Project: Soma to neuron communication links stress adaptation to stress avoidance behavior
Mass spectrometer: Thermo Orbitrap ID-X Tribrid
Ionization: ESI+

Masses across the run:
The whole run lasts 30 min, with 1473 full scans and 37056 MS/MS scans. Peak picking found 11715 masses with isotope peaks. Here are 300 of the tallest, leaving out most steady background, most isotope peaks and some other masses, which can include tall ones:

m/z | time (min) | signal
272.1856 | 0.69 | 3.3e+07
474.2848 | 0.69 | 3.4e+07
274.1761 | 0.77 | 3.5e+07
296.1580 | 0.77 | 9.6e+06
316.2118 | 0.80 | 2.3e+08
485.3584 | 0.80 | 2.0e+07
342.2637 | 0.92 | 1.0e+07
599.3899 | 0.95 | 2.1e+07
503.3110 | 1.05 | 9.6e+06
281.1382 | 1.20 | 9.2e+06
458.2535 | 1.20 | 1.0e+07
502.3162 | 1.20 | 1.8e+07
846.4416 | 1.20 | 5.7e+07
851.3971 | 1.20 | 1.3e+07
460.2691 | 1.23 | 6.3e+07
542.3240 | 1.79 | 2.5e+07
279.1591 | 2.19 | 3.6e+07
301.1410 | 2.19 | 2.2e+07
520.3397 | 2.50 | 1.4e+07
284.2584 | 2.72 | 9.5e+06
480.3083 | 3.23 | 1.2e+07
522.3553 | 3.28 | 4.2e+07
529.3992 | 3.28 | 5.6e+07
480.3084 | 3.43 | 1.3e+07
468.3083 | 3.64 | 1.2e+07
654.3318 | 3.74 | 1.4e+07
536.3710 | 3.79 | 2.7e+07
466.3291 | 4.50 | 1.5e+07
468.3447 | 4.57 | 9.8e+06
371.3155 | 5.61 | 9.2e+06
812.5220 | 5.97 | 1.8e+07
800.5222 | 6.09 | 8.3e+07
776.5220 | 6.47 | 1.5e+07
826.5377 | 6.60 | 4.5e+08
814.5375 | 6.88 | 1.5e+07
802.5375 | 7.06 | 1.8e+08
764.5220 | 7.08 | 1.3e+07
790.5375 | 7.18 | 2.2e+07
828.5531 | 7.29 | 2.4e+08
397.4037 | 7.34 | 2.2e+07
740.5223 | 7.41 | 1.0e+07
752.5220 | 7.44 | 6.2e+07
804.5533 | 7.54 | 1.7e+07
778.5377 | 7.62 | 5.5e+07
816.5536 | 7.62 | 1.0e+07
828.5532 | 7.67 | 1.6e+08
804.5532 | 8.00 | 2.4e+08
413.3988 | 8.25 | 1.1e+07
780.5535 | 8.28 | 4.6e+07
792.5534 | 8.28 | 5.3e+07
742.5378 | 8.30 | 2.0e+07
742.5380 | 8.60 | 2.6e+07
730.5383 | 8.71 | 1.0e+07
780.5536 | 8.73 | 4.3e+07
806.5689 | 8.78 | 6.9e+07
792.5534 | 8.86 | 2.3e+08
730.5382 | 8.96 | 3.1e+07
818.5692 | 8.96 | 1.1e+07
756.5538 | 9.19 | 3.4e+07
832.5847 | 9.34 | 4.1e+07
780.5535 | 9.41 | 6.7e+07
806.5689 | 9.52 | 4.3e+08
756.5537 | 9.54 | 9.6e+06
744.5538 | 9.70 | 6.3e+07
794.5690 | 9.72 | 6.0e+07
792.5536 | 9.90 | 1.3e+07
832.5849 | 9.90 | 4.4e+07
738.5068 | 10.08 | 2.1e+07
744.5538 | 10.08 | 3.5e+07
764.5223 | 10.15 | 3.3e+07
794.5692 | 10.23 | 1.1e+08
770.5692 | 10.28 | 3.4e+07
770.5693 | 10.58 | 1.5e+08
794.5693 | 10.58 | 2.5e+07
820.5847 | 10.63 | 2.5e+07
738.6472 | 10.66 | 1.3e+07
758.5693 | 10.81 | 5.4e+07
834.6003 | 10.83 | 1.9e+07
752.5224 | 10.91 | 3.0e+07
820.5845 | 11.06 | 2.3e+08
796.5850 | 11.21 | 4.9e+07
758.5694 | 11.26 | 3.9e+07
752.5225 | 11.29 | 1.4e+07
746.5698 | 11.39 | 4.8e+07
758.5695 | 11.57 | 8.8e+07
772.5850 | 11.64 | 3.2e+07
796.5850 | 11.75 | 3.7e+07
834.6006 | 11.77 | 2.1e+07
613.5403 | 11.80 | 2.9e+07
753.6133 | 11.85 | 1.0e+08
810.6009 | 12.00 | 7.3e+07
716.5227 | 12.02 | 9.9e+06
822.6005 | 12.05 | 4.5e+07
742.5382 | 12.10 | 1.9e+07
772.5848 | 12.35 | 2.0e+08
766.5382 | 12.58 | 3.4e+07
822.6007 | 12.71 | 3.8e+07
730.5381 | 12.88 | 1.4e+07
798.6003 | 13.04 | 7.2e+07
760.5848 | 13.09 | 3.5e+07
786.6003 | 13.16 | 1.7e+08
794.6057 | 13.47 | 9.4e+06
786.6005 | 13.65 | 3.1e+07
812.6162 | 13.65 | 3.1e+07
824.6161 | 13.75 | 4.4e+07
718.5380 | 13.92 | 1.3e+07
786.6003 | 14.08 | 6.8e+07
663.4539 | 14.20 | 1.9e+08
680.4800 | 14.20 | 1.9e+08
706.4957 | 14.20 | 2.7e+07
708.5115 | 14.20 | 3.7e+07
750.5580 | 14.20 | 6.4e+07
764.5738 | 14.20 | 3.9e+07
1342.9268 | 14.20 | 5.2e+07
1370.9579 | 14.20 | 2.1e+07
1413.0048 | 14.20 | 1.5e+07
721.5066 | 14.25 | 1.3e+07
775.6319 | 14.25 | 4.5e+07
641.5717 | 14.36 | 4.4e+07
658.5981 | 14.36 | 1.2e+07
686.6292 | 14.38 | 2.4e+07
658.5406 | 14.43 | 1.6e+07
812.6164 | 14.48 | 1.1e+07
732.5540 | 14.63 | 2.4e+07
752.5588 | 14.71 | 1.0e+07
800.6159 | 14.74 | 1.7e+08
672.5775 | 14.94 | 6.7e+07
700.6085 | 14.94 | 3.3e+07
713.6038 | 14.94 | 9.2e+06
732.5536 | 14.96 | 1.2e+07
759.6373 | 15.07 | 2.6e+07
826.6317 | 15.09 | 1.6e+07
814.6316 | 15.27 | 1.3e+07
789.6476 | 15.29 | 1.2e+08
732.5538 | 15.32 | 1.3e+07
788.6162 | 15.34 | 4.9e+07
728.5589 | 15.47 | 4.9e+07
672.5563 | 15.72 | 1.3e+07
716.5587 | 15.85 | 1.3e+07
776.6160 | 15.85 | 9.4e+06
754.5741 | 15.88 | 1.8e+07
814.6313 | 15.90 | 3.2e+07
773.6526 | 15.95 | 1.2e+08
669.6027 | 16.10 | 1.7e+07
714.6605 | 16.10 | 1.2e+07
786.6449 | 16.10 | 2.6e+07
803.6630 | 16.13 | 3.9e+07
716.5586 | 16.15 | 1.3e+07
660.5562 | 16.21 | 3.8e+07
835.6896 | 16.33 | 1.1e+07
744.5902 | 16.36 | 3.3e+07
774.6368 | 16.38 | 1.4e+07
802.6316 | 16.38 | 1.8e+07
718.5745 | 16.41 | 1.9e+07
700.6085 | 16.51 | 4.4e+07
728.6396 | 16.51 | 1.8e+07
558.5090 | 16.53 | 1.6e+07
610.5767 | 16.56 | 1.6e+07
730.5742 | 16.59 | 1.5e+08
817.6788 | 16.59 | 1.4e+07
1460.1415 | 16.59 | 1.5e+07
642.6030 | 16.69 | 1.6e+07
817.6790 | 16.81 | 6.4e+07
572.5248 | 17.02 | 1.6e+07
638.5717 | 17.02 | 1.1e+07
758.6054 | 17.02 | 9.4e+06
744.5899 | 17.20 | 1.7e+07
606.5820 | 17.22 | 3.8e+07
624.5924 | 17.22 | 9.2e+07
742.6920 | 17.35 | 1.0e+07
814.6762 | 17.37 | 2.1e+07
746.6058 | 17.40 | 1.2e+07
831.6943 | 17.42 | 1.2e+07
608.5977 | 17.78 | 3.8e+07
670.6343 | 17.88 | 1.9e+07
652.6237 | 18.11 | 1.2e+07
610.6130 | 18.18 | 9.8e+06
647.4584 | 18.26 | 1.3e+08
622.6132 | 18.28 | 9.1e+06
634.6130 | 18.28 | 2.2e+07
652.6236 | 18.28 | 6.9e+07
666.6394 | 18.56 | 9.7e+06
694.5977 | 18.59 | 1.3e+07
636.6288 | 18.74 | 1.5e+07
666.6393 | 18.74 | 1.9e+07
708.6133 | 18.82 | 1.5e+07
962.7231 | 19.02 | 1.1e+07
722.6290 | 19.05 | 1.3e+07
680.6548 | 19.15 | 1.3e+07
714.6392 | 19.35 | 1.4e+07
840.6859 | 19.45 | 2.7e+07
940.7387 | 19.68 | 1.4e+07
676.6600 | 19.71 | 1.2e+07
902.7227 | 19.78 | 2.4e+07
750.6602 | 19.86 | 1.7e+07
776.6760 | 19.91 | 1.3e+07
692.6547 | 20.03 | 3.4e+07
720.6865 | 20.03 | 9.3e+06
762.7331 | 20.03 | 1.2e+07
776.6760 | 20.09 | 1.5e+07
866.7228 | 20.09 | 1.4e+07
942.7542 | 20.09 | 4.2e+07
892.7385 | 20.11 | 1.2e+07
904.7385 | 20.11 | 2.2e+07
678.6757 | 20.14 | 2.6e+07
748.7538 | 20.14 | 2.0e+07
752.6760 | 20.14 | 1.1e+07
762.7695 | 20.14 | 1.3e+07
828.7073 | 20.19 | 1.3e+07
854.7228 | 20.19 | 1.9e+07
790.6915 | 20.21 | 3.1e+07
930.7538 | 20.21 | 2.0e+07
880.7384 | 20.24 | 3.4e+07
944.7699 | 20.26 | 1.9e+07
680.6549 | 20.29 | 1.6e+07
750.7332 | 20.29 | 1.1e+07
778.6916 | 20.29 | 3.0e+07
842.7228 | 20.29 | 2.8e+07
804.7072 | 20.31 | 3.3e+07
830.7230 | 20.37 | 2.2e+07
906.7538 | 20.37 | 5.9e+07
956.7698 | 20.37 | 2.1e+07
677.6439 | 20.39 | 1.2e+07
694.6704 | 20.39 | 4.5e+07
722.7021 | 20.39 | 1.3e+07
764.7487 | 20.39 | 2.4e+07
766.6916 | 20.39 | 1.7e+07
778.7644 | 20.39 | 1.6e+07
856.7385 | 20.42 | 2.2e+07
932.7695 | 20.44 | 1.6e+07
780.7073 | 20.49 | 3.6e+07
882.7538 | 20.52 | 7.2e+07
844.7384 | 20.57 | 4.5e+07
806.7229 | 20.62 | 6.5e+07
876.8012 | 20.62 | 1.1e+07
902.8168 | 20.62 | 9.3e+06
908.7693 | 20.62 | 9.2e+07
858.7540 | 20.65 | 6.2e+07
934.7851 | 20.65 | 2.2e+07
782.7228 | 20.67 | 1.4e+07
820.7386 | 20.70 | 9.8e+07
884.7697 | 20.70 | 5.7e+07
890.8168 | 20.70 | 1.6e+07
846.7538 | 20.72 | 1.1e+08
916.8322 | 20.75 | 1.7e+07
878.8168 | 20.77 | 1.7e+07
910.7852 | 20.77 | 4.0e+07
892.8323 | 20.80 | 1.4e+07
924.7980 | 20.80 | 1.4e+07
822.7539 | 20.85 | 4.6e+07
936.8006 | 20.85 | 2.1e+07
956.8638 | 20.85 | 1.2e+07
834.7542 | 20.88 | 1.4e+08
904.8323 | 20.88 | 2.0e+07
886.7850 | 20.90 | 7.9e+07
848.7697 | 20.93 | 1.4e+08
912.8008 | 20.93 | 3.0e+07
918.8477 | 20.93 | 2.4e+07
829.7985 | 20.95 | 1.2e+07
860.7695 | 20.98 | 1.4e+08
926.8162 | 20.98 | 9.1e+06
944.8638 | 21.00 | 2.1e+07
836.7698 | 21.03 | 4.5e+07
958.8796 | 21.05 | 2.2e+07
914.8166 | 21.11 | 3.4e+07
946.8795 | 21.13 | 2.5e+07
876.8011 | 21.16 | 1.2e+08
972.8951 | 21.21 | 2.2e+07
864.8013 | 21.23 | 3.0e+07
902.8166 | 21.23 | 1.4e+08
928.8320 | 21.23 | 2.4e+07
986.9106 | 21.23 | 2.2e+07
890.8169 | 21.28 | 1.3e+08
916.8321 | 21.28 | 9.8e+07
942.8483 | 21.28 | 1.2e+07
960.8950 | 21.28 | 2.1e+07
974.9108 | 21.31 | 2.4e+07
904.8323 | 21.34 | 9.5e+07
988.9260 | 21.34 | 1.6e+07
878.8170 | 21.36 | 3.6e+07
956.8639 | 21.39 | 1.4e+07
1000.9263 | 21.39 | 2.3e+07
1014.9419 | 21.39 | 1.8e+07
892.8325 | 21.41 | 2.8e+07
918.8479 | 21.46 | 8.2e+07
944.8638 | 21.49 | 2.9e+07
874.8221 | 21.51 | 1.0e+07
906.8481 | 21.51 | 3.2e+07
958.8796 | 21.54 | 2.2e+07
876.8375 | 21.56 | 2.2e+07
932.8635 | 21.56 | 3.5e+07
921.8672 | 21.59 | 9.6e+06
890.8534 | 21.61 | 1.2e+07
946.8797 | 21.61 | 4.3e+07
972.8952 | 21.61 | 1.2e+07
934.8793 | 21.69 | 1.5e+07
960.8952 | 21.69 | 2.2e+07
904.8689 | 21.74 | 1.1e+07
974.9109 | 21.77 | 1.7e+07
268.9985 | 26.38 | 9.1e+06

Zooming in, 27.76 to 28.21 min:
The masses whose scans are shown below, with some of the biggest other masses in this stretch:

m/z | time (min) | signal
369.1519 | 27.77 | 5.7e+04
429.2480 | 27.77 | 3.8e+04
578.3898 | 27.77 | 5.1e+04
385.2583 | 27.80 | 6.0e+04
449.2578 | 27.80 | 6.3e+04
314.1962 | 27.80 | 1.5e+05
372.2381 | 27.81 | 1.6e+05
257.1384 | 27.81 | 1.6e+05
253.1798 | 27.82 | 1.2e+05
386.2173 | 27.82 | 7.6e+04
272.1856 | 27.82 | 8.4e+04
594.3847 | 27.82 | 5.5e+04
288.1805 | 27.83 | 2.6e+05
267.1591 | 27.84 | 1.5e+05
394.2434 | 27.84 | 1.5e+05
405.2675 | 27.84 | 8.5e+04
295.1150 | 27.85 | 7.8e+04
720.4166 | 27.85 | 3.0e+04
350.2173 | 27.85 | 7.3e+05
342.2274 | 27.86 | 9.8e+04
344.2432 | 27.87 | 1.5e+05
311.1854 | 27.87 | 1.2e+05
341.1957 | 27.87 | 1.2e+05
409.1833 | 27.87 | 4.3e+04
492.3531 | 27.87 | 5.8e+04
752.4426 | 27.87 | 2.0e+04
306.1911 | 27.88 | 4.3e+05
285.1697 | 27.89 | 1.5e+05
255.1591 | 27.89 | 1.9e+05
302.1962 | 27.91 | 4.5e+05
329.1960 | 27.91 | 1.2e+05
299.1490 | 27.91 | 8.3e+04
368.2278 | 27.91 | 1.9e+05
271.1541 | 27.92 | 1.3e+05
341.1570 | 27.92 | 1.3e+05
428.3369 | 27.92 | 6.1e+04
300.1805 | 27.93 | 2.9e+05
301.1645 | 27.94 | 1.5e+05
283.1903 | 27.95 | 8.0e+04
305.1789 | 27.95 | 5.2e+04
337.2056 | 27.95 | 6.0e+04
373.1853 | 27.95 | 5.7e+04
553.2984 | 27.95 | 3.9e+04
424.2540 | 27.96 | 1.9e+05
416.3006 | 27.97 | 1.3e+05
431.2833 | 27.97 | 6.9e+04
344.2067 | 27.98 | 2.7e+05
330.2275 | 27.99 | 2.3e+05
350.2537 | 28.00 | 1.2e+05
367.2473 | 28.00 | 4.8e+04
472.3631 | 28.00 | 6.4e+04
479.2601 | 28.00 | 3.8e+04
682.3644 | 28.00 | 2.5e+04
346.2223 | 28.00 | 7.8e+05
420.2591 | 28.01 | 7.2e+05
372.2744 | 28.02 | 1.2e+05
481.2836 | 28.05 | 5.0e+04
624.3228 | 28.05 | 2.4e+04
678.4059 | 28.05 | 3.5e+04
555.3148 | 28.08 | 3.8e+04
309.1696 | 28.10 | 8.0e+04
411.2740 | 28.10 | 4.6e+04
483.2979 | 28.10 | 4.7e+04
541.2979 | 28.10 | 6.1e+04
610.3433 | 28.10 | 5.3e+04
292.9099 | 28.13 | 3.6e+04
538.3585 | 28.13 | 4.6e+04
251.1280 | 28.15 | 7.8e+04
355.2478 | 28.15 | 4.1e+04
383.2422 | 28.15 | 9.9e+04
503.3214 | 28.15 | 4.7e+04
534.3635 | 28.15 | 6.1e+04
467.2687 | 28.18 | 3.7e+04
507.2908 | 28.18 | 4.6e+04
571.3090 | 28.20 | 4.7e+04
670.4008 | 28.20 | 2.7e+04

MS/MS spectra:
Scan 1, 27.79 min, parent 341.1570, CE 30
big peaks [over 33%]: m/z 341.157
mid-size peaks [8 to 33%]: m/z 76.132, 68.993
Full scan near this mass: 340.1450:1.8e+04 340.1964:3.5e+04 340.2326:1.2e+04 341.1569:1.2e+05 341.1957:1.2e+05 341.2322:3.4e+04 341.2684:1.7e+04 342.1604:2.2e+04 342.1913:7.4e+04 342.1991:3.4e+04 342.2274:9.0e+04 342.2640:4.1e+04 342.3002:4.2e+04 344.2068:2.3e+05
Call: Composition C15H26NaO7+; not identified further. This ion alone may not settle the call. The spectrum may be mixed.

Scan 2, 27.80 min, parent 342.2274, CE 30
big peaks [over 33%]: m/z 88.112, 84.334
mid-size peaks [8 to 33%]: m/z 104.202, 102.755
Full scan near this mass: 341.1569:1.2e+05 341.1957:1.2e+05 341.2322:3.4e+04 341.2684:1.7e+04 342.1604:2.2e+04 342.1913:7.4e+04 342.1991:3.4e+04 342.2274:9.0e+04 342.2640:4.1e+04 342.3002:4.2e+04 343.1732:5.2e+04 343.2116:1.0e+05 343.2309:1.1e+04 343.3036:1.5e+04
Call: Ion formula probably C18H32NO5+. This ion alone may not settle the call. Confidence 0.88. The spectrum may be mixed.
Peak assignments: 88.112 C5H14N+

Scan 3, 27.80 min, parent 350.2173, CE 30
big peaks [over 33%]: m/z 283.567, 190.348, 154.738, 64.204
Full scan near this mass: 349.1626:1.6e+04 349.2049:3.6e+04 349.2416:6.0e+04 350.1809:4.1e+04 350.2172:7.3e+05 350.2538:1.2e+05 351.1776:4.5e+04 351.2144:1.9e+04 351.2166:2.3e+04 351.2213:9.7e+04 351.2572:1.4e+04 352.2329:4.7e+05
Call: Composition C16H32NO7+; not identified further. This scan alone may not settle the call. Much of the strong signal is not assigned to this ion.

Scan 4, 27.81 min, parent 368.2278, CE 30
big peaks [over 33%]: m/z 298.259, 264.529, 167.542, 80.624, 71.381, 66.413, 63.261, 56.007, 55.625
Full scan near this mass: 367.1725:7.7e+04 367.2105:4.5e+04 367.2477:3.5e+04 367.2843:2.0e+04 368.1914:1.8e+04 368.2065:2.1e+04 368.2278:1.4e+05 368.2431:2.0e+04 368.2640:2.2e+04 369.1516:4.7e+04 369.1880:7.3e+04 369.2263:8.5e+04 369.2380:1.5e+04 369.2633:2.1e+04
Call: Ion formula probably C16H34NO8+. This ion alone may not settle the call. Much of the strong signal is not assigned to this ion.

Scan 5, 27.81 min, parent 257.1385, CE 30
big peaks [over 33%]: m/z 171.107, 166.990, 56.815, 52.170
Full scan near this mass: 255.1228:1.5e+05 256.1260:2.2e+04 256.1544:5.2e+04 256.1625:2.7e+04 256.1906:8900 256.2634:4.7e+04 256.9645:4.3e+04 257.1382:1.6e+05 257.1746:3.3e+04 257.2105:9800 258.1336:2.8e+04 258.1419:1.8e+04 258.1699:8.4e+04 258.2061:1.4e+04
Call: Composition C13H21O5+; not identified further. This ion alone may not settle the call. Much of the strong signal is not assigned to this ion.

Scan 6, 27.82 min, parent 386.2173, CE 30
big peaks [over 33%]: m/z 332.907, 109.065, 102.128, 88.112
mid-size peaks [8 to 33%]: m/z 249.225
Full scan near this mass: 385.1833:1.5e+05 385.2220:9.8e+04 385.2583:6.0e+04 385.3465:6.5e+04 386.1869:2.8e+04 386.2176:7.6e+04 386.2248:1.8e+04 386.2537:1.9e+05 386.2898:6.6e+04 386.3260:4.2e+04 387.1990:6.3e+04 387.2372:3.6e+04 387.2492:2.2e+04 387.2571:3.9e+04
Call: Ion formula probably C19H32NO7+. Confidence 0.53. The spectrum may be mixed.
Peak assignments: 88.112 C5H14N+ | 102.128 C6H16N+ | 109.065 C7H9O+

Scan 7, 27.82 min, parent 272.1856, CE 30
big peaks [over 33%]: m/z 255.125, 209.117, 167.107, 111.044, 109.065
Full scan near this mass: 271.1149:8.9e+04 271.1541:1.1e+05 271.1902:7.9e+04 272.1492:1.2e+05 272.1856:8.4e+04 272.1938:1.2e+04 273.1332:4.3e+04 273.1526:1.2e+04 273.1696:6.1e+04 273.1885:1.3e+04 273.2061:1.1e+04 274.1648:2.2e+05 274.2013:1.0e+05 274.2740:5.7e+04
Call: Ion formula probably C14H26NO4+. Confidence 0.57. The spectrum may be mixed.
Peak assignments: 109.065 C7H9O+ | 111.044 C6H7O2+ | 167.107 C10H15O2+ | 209.117 C12H17O3+

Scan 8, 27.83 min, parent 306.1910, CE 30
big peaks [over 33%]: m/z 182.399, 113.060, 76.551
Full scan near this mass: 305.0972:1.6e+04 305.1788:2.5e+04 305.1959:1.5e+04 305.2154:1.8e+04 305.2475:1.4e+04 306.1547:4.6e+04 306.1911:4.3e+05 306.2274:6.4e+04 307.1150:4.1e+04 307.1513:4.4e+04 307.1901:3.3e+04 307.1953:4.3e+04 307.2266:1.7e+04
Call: Ion formula probably C14H28NO6+. This scan alone may not settle the call. Much of the strong signal is not assigned to this ion.

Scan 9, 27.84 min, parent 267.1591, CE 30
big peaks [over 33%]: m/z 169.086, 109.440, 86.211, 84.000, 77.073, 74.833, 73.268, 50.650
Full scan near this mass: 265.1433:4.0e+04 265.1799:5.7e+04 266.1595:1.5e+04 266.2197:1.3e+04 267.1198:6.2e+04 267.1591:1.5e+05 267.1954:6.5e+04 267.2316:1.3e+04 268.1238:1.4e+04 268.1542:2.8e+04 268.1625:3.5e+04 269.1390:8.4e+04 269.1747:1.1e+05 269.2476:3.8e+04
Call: Ion formula probably C15H23O4+. Much of the strong signal is not assigned to this ion.

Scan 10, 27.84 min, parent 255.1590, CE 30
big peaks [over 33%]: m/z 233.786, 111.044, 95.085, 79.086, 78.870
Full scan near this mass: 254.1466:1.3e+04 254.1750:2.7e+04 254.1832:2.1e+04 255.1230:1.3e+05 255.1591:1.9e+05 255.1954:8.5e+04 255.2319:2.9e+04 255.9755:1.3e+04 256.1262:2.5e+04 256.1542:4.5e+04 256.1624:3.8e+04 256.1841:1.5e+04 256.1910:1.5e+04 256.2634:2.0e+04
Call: Composition C14H23O4+; not identified further. This scan alone may not settle the call. Much of the strong signal is not assigned to this ion. The spectrum may be mixed.

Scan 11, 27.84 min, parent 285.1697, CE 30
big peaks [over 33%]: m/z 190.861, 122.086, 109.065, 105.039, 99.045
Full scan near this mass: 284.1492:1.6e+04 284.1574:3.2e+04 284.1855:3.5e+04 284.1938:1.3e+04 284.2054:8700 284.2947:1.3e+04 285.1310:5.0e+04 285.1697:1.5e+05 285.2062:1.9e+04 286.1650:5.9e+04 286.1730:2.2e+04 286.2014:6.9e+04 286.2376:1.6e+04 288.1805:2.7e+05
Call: Composition C15H25O5+; not identified further. This ion alone may not settle the call. Much of the strong signal is not assigned to this ion.

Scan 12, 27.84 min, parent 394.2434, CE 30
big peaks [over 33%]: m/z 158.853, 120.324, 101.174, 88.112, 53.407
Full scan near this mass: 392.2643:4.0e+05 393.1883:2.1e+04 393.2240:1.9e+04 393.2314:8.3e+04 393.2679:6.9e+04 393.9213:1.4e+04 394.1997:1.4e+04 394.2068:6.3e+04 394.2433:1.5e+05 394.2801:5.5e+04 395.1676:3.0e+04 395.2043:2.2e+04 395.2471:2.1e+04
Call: Ion formula probably C18H36NO8+. This ion alone may not settle the call. Much of the strong signal is not assigned to this ion. The spectrum may be mixed.

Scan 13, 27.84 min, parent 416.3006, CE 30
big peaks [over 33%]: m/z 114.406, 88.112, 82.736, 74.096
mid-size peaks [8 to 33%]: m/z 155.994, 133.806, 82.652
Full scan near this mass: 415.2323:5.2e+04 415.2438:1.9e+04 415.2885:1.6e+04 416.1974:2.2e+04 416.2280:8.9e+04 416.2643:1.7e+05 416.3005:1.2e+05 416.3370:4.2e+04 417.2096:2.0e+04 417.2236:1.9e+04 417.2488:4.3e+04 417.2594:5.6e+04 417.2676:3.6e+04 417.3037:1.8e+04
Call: Ion formula probably C22H42NO6+. This scan alone may not settle the call. Much of the strong signal is not assigned to this ion. The spectrum may be mixed.

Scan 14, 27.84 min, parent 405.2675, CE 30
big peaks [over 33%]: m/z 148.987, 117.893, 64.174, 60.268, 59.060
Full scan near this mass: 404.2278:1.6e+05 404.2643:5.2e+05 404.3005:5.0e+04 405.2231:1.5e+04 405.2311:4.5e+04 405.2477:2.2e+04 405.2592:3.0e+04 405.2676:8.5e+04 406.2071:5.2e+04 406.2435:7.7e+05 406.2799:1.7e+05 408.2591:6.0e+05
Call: Ion formula probably C20H38NO7+. What was isolated is the M+1 isotope of that ion. The spectrum may be mixed.

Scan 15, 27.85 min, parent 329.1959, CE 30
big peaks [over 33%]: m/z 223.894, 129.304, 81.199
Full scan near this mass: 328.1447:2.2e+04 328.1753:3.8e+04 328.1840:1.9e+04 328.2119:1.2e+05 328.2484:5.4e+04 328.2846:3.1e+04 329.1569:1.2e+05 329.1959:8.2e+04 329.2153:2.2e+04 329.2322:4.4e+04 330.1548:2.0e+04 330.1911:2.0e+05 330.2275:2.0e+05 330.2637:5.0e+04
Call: Ion formula probably C17H29O6+. This ion alone may not settle the call. Much of the strong signal is not assigned to this ion. The spectrum may be mixed.

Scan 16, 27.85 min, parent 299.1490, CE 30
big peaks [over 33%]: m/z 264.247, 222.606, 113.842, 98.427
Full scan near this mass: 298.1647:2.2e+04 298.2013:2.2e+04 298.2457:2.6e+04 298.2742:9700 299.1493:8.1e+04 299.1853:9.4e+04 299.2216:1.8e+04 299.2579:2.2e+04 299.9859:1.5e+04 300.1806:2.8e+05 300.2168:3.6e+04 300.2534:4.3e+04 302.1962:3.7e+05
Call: Ion formula probably C15H23O6+. This ion alone may not settle the call. Much of the strong signal is not assigned to this ion. The spectrum may be mixed.

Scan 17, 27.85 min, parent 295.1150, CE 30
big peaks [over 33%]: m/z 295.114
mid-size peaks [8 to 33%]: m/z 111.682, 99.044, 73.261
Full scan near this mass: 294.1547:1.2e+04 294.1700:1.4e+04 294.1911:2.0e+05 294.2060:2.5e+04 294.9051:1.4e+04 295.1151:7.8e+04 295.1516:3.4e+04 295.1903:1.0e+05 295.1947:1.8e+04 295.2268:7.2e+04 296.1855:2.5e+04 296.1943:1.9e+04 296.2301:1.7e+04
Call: Ion formula probably C13H20NaO6+. This ion alone may not settle the call. The spectrum may be mixed.

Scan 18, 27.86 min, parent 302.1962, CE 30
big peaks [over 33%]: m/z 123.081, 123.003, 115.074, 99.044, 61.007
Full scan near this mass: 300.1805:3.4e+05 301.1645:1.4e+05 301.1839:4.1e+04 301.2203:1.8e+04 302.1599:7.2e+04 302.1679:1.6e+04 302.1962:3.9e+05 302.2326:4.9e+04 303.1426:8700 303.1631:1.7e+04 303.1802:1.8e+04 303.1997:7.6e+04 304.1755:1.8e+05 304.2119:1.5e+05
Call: Ion formula probably C15H28NO5+. Confidence 0.72.
Peak assignments: 99.044 C5H7O2+ | 115.074 C6H11O2+

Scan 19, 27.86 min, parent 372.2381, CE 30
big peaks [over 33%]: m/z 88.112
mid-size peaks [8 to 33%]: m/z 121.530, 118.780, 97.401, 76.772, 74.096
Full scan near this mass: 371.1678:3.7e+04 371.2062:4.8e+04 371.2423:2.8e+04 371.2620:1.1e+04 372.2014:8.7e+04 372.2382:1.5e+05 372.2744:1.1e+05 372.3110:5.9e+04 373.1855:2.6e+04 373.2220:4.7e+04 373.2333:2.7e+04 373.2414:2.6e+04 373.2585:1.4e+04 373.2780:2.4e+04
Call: Ion formula probably C19H34NO6+. This ion alone may not settle the call. Confidence 0.76. The spectrum may be mixed.
Peak assignments: 74.096 C4H12N+ | 88.112 C5H14N+

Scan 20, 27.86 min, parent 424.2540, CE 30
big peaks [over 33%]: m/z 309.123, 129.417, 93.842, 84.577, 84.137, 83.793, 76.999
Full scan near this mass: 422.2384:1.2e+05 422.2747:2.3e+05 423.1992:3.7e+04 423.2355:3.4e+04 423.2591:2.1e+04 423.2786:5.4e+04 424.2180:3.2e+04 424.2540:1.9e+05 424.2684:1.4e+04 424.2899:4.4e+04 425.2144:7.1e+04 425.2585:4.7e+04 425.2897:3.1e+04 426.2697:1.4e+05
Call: Ion formula probably C19H38NO9+. This ion alone may not settle the call. Much of the strong signal is not assigned to this ion.

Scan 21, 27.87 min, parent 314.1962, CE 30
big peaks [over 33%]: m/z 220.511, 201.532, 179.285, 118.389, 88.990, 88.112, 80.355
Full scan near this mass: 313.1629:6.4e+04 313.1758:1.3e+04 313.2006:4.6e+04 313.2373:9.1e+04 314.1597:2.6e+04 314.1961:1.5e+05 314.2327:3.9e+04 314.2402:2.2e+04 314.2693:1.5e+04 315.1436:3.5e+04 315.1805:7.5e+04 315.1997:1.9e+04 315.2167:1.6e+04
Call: Ion formula probably C16H28NO5+. This ion alone may not settle the call. Much of the strong signal is not assigned to this ion.

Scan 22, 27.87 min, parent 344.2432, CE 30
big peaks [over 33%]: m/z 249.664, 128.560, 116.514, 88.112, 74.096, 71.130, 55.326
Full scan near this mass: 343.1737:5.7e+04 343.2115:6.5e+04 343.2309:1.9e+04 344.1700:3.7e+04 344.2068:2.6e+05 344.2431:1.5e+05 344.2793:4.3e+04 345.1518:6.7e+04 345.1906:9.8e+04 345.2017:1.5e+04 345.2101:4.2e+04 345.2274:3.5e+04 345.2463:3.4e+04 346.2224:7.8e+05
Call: Ion formula probably C18H34NO5+. Much of the strong signal is not assigned to this ion. The spectrum may be mixed.

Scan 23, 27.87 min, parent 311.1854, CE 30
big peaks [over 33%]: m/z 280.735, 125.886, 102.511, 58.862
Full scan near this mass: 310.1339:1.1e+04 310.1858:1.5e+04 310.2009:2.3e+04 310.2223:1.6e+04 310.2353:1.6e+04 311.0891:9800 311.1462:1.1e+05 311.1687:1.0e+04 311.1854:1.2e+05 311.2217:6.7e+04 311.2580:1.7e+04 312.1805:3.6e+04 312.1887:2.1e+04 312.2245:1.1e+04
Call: Ion formula probably C17H27O5+. This ion alone may not settle the call. Much of the strong signal is not assigned to this ion. The spectrum may be mixed.

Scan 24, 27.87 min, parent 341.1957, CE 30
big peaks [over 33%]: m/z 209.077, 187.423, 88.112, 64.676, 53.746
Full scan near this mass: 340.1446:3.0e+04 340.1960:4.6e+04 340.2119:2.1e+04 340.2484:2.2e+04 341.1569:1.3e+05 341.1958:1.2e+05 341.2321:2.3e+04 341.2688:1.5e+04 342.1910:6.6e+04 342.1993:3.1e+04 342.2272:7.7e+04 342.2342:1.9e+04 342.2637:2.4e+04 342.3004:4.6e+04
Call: Ion formula probably C18H29O6+. This ion alone may not settle the call. Much of the strong signal is not assigned to this ion. The spectrum may be mixed.

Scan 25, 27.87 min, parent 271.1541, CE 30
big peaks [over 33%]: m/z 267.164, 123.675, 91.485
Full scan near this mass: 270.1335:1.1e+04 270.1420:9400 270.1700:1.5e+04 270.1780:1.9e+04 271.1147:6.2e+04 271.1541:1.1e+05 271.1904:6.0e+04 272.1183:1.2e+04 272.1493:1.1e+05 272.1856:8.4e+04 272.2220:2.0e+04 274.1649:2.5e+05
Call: Ion formula probably C14H23O5+. This ion alone may not settle the call. Much of the strong signal is not assigned to this ion. The spectrum may be mixed.

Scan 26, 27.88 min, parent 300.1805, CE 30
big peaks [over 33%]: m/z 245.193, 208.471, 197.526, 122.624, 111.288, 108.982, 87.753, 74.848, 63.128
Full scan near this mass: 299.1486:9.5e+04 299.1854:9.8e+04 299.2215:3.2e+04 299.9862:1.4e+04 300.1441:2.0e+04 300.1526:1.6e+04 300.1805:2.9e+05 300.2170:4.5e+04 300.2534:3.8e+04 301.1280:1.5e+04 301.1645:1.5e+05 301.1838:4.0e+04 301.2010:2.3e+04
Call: Ion formula probably C15H26NO5+. This scan alone may not settle the call. Much of the strong signal is not assigned to this ion.

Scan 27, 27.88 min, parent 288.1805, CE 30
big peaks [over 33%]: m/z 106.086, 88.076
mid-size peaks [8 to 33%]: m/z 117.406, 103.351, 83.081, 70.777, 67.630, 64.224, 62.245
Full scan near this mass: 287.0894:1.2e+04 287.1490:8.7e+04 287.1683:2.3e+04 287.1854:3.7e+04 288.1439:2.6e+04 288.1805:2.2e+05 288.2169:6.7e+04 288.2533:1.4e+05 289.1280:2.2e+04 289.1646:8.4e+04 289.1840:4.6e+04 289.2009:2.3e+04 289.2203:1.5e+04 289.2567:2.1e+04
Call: Composition C14H26NO5+; not identified further. Much of the strong signal is not assigned to this ion. The spectrum may be mixed.

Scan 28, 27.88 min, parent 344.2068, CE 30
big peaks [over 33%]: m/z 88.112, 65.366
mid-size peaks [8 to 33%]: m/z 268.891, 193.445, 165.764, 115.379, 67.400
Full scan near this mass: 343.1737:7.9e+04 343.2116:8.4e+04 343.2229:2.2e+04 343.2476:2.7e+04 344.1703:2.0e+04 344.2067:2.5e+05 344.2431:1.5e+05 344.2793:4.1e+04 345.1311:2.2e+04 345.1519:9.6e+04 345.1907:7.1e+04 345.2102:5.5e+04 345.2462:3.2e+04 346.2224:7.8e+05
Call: Ion formula probably C17H30NO6+. This scan alone may not settle the call. Much of the strong signal is not assigned to this ion.

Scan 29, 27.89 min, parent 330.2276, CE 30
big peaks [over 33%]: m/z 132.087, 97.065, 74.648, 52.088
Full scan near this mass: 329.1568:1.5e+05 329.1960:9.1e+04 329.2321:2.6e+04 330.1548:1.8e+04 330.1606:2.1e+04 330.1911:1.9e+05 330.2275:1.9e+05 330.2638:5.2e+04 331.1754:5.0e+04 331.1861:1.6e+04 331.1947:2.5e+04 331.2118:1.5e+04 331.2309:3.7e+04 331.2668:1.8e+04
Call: Composition C17H32NO5+; not identified further. This scan alone may not settle the call. The spectrum may be mixed.

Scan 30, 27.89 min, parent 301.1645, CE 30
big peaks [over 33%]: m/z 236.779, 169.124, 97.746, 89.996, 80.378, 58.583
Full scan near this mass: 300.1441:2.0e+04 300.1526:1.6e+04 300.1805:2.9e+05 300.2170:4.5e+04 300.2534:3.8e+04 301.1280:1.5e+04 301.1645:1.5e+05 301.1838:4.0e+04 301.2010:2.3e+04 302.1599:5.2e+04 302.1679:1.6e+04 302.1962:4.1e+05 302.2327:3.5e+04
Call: Ion formula probably C15H25O6+. This ion alone may not settle the call. Much of the strong signal is not assigned to this ion.

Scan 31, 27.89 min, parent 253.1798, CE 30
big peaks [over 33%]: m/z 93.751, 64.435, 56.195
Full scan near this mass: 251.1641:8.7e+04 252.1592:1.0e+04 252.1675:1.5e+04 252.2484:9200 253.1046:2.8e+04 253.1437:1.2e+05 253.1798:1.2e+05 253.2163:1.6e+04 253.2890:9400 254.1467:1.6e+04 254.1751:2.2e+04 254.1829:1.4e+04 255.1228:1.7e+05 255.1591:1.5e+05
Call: Ion formula probably C15H25O3+. This scan alone may not settle the call. Much of the strong signal is not assigned to this ion. The spectrum may be mixed.

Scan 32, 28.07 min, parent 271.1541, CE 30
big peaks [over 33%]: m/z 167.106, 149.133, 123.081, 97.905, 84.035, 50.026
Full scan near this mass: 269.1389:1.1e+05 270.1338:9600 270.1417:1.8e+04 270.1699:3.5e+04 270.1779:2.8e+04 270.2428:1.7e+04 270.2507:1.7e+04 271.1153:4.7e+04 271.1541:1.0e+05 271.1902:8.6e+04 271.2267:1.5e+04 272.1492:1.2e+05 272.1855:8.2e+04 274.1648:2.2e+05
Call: Composition C14H23O5+; not identified further. This ion alone may not settle the call. Confidence 0.93.
Peak assignments: 123.081 C8H11O+ | 149.133 C11H17+ | 167.106 C10H15O2+

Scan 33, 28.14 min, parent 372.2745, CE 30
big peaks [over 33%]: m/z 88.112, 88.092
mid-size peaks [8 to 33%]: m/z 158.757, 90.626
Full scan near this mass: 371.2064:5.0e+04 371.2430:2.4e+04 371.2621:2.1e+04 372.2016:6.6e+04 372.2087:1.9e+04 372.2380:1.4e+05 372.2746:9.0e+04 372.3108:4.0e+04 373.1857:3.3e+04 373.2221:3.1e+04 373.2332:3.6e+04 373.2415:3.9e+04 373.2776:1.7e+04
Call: Composition C20H38NO5+; not identified further. This scan alone may not settle the call. Confidence 0.93. The spectrum may be mixed.

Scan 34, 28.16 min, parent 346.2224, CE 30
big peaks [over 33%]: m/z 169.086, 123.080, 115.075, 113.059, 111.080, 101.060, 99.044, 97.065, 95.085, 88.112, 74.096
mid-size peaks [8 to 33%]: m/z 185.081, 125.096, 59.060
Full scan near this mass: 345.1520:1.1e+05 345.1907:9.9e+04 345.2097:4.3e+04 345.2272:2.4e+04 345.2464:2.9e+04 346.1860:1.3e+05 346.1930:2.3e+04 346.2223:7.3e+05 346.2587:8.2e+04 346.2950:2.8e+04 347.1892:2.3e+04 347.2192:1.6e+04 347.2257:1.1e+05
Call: Ion formula probably C17H32NO6+. This scan alone may not settle the call. Confidence 0.88.
Peak assignments: 74.096 C4H12N+ | 88.112 C5H14N+ | 95.085 C7H11+ | 97.065 C6H9O+ | 99.044 C5H7O2+ | 101.060 C5H9O2+ | 111.080 C7H11O+ | 113.059 C6H9O2+ | 115.075 C6H11O2+ | 123.080 C8H11O+ | 125.096 C8H13O+ | 169.086 C9H13O3+ | 185.081 C9H13O4+

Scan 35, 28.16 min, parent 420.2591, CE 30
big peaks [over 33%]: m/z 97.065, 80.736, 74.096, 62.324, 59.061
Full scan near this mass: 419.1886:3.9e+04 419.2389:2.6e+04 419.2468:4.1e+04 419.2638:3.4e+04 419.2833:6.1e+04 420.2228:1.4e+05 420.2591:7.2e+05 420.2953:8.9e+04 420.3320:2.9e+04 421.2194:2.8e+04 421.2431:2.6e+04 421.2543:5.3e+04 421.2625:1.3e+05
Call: Ion formula probably C20H38NO8+. This scan alone may not settle the call. Much of the strong signal is not assigned to this ion.

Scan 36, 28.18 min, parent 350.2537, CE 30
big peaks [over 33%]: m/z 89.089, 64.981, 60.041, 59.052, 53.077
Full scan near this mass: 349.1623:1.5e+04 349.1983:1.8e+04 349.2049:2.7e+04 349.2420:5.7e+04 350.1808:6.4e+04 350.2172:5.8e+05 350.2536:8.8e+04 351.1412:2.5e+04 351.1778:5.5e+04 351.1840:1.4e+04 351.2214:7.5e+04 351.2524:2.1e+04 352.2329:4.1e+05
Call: Ion formula probably C17H36NO6+. This scan alone may not settle the call. Much of the strong signal is not assigned to this ion. The spectrum may be mixed.

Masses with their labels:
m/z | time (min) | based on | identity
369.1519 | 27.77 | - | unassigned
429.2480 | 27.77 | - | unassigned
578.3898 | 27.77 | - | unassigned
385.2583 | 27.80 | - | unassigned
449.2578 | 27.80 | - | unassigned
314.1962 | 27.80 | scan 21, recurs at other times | tentatively C16H28NO5+ (the spectrum may be mixed) (perhaps background, or a peak's tail)
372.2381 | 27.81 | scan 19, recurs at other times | tentatively C19H34NO6+ (the spectrum may be mixed) (perhaps background, or a peak's tail)
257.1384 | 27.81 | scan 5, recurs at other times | probably C13H21O5+ (the spectrum may be mixed) (perhaps background, or a peak's tail)
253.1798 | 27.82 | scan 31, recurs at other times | tentatively C15H25O3+ (the spectrum may be mixed) (perhaps background, or a peak's tail)
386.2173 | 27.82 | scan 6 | tentatively C19H32NO7+ (the spectrum may be mixed)
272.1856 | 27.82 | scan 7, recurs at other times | tentatively C14H26NO4+ (the spectrum may be mixed) (perhaps background, or a peak's tail)
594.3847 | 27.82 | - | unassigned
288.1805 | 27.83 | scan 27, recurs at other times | probably C14H26NO5+ (the spectrum may be mixed) (perhaps background, or a peak's tail)
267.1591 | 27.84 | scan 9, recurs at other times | tentatively C15H23O4+ (the spectrum may be mixed) (perhaps background, or a peak's tail)
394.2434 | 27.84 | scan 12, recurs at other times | tentatively C18H36NO8+ (the spectrum may be mixed) (perhaps background, or a peak's tail)
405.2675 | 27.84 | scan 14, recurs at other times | perhaps an isotope peak of C20H38NO7+ (perhaps background, or a peak's tail)
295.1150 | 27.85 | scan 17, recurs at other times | tentatively C13H20NaO6+ (the spectrum may be mixed) (perhaps background, or a peak's tail)
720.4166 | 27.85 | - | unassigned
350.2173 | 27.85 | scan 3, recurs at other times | probably C16H32NO7+ (the spectrum may be mixed) (perhaps background, or a peak's tail)
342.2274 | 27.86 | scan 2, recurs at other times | tentatively C18H32NO5+ (the spectrum may be mixed) (perhaps background, or a peak's tail)
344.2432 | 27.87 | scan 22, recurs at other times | tentatively C18H34NO5+ (the spectrum may be mixed) (perhaps background, or a peak's tail)
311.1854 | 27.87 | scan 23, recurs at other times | tentatively C17H27O5+ (the spectrum may be mixed) (perhaps background, or a peak's tail)
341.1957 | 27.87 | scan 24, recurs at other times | tentatively C18H29O6+ (the spectrum may be mixed) (perhaps background, or a peak's tail)
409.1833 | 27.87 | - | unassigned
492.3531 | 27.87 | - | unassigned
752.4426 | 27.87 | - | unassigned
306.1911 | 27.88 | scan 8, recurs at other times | tentatively C14H28NO6+ (the spectrum may be mixed) (perhaps background, or a peak's tail)
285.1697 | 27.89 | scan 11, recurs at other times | probably C15H25O5+ (the spectrum may be mixed) (perhaps background, or a peak's tail)
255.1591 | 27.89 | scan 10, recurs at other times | probably C14H23O4+ (the spectrum may be mixed) (perhaps background, or a peak's tail)
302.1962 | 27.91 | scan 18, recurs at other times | tentatively C15H28NO5+ (perhaps background, or a peak's tail)
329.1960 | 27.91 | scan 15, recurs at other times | tentatively C17H29O6+ (the spectrum may be mixed) (perhaps background, or a peak's tail)
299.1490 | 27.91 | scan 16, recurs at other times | tentatively C15H23O6+ (the spectrum may be mixed) (perhaps background, or a peak's tail)
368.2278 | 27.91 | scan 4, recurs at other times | tentatively C16H34NO8+ (the spectrum may be mixed) (perhaps background, or a peak's tail)
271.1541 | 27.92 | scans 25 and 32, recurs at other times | tentatively C14H23O5+ (the spectrum may be mixed) (perhaps background, or a peak's tail)
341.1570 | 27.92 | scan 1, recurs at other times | probably C15H26NaO7+ (the spectrum may be mixed) (perhaps background, or a peak's tail)
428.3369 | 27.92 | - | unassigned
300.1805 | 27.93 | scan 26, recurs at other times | tentatively C15H26NO5+ (the spectrum may be mixed) (perhaps background, or a peak's tail)
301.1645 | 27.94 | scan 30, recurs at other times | tentatively C15H25O6+ (the spectrum may be mixed) (perhaps background, or a peak's tail)
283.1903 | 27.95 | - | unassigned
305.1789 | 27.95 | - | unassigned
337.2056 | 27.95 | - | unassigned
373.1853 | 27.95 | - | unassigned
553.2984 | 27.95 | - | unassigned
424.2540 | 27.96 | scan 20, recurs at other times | tentatively C19H38NO9+ (the spectrum may be mixed) (perhaps background, or a peak's tail)
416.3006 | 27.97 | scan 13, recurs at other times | tentatively C22H42NO6+ (the spectrum may be mixed) (perhaps background, or a peak's tail)
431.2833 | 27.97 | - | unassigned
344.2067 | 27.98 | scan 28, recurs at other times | tentatively C17H30NO6+ (the spectrum may be mixed) (perhaps background, or a peak's tail)
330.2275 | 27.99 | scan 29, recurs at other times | probably C17H32NO5+ (the spectrum may be mixed) (perhaps background, or a peak's tail)
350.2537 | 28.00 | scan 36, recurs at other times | tentatively C17H36NO6+ (the spectrum may be mixed) (perhaps background, or a peak's tail)
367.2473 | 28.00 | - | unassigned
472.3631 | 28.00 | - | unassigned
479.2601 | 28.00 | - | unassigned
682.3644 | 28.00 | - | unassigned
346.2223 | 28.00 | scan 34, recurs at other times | tentatively C17H32NO6+ (perhaps background, or a peak's tail)
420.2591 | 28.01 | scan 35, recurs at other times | tentatively C20H38NO8+ (the spectrum may be mixed) (perhaps background, or a peak's tail)
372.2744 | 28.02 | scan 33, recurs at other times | probably C20H38NO5+ (the spectrum may be mixed) (perhaps background, or a peak's tail)
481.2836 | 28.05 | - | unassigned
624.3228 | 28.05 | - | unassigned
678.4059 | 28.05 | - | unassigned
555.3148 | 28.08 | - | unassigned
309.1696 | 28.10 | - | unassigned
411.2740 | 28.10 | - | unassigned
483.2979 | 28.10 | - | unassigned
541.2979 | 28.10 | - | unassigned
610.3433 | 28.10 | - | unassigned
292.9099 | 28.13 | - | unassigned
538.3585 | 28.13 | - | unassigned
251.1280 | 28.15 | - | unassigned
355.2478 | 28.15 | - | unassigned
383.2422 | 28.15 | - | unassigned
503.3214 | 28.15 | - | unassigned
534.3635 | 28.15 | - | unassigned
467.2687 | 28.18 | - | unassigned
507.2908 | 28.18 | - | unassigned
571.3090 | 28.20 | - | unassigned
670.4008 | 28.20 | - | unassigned